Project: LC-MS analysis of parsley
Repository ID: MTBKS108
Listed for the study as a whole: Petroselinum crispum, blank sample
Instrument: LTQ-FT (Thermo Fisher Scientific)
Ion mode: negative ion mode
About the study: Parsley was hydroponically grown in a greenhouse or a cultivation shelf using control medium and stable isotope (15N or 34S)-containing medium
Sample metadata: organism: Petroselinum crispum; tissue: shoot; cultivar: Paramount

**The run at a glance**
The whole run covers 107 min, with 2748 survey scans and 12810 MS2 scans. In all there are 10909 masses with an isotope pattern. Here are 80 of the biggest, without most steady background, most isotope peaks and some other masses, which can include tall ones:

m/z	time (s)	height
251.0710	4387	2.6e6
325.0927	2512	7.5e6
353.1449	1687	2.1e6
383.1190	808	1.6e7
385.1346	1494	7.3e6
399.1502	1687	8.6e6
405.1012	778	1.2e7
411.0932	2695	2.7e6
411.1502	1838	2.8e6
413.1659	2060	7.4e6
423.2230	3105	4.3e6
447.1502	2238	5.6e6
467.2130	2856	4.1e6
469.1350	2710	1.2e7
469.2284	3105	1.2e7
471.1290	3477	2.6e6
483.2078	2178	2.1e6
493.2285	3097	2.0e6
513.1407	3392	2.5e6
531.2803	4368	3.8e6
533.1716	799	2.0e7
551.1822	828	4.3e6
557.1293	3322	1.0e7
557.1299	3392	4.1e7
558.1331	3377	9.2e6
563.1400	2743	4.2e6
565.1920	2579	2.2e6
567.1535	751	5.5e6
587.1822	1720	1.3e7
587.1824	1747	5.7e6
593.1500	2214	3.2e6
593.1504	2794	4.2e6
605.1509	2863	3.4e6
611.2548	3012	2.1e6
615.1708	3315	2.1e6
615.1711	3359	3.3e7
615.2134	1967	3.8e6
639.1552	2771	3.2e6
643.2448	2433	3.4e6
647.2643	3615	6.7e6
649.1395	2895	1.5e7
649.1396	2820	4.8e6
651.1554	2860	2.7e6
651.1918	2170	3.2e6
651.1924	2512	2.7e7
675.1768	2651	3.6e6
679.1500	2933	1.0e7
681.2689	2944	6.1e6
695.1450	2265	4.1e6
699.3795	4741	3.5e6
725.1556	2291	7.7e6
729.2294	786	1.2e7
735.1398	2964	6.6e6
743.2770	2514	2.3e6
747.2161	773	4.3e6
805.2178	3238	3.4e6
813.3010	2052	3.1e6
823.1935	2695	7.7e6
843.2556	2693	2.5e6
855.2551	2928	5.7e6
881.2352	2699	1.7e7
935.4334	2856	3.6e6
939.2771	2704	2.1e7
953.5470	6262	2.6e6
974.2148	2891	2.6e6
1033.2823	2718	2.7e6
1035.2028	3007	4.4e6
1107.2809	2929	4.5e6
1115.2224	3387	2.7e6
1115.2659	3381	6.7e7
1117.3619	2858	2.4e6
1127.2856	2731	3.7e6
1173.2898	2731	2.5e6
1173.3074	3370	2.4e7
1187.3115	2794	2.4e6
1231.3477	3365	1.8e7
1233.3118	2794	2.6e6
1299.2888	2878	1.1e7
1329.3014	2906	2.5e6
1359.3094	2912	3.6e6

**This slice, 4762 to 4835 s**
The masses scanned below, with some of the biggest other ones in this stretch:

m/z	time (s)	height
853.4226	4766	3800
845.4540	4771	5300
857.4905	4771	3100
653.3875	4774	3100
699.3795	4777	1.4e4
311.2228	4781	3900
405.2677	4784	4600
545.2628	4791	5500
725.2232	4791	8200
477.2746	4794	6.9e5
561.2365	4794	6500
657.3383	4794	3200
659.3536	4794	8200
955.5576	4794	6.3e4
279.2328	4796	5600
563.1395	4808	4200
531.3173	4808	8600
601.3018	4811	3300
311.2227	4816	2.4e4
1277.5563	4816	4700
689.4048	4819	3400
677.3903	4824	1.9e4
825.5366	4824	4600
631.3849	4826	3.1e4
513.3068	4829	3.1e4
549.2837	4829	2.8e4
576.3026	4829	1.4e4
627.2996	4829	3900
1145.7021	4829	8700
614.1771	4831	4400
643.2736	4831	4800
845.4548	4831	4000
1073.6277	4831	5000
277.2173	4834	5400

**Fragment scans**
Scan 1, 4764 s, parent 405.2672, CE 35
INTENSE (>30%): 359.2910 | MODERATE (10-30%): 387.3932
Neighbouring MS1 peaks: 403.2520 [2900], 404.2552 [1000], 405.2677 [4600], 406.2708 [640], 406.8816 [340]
Ion formula probably C21H41O5S-. A better scan would help confirm this. Some main peaks are unassigned, so the spectrum may be mixed.

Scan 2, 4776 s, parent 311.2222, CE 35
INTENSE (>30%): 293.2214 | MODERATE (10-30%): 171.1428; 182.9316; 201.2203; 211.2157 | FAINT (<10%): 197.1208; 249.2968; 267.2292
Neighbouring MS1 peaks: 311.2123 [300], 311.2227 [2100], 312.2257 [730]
Ion formula probably C18H31O4-. A better scan would help confirm this. Some main peaks are unassigned, so the spectrum may be mixed.

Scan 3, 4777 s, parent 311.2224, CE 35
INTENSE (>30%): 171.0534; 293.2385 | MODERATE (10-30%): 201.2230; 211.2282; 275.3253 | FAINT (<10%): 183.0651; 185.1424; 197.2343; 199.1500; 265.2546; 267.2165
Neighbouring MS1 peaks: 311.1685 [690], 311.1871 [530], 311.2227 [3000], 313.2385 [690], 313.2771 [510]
Ion formula probably C18H31O4-. Some main peaks are unassigned, so the spectrum may be mixed.

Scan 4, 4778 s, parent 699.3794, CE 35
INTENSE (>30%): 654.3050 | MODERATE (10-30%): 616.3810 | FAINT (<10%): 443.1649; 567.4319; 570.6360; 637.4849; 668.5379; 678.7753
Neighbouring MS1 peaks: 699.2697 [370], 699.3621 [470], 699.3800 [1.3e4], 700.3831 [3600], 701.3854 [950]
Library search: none. Tentative formulas, best first: C43H50F3N2O3-, score 0.83. The first would be C43H51F3N2O3 as [M-H]-. Under C43H50F3N2O3-: fragments: 616.3810 C42H50NO3-, 443.1649 C29H22F3O-.

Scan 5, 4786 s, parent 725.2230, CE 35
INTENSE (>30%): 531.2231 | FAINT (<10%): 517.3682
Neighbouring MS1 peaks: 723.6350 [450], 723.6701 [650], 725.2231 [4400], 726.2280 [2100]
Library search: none. Tentative formulas, best first: C40H37O13-, score 0.79. The first would be C40H38O13 as [M-H]-.

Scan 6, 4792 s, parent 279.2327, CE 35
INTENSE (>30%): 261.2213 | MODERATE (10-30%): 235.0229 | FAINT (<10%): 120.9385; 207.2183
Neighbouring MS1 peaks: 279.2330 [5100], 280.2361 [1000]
Ion C18H31O2-, likely [M-H]- of C18H32O2; structure open.
Assigned peaks:
m/z 261.2213 C18H29O- (H2O lost)

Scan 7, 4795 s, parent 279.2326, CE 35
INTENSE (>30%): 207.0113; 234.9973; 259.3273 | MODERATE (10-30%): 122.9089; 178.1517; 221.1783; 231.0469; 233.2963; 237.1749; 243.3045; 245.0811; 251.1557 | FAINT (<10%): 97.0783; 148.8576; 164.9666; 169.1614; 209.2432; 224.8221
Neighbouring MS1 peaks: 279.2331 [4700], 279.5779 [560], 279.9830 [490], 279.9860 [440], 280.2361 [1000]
Ion formula probably C18H31O2-. Some main peaks are unassigned, so the spectrum may be mixed.

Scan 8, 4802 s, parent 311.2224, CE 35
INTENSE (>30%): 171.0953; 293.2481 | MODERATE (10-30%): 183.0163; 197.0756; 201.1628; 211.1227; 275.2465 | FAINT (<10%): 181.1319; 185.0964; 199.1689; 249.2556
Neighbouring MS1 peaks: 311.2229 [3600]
Ion formula probably C18H31O4-. Some main peaks are unassigned, so the spectrum may be mixed.

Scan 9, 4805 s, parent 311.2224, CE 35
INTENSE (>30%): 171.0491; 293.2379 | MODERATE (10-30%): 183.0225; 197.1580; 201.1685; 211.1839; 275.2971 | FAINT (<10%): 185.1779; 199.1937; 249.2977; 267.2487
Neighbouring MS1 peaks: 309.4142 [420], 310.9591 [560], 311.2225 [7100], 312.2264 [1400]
Ion formula probably C18H31O4-. Some main peaks are unassigned, so the spectrum may be mixed.

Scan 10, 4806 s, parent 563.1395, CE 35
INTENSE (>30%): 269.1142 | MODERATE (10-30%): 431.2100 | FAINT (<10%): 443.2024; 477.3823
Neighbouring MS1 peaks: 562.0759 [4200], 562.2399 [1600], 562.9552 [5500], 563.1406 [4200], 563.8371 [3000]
Ion formula probably C26H27O14-. A better scan would help confirm this. Some main peaks are unassigned, so the spectrum may be mixed. The spectrum may be mixed.

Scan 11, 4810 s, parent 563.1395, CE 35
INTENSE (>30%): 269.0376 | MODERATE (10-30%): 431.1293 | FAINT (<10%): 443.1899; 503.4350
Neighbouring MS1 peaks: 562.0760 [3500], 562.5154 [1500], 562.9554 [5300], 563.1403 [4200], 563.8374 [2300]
Ion formula probably C26H27O14-. A better scan would help confirm this. The spectrum may be mixed.

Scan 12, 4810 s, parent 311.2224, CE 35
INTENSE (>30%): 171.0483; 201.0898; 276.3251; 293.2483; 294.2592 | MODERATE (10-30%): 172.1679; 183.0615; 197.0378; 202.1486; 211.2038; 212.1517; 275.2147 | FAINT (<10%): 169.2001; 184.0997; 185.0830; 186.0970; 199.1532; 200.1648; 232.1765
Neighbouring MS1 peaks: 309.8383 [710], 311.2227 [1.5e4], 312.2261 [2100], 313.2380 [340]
Ion formula probably C18H31O4-. Some main peaks are unassigned, so the spectrum may be mixed.

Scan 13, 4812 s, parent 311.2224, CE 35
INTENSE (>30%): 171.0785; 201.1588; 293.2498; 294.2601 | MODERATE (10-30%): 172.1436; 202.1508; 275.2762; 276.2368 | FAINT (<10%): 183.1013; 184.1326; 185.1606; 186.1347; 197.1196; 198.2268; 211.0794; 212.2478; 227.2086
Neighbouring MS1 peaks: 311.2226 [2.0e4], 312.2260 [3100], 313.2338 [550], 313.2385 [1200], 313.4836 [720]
Ion formula probably C18H31O4-. Some main peaks are unassigned, so the spectrum may be mixed.

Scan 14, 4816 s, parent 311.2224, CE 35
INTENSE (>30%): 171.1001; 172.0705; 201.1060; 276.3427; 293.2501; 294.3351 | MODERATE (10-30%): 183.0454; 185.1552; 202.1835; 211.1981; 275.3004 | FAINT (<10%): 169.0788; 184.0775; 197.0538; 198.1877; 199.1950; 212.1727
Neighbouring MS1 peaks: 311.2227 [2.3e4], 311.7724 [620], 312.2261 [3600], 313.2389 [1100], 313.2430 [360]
Ion formula probably C18H31O4-. Some main peaks are unassigned, so the spectrum may be mixed.

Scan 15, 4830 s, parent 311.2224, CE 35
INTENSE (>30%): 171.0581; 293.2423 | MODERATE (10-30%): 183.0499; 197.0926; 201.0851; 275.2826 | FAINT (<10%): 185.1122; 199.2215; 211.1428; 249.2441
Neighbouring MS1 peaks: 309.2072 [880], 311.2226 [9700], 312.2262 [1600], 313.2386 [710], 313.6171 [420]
Ion formula probably C18H31O4-. Some main peaks are unassigned, so the spectrum may be mixed.

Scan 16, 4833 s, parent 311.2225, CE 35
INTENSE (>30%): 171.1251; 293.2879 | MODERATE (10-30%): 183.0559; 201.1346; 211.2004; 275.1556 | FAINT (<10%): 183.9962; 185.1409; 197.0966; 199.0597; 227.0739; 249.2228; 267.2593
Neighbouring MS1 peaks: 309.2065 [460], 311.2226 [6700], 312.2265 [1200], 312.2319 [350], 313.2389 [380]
Ion formula probably C18H31O4-. Some main peaks are unassigned, so the spectrum may be mixed.

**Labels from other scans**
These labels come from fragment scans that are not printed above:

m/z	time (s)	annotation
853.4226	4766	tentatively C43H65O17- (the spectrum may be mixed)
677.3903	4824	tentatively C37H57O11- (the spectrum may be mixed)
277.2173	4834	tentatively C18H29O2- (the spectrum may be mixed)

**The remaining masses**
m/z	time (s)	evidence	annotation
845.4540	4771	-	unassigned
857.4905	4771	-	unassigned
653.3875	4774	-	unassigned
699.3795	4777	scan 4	unassigned
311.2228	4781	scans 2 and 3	tentatively C18H31O4- (the spectrum may be mixed)
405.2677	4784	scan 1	tentatively C21H41O5S- (the spectrum may be mixed)
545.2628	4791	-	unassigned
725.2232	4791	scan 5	unassigned
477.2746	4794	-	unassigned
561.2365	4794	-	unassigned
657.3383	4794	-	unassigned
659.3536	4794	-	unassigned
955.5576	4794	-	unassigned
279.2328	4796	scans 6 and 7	probably C18H32O2 [M-H]-
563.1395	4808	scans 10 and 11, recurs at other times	tentatively C26H27O14- (the spectrum may be mixed) (perhaps background, or a peak's tail)
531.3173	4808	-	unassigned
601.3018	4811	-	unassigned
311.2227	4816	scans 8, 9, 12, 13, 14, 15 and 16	tentatively C18H31O4- (the spectrum may be mixed)
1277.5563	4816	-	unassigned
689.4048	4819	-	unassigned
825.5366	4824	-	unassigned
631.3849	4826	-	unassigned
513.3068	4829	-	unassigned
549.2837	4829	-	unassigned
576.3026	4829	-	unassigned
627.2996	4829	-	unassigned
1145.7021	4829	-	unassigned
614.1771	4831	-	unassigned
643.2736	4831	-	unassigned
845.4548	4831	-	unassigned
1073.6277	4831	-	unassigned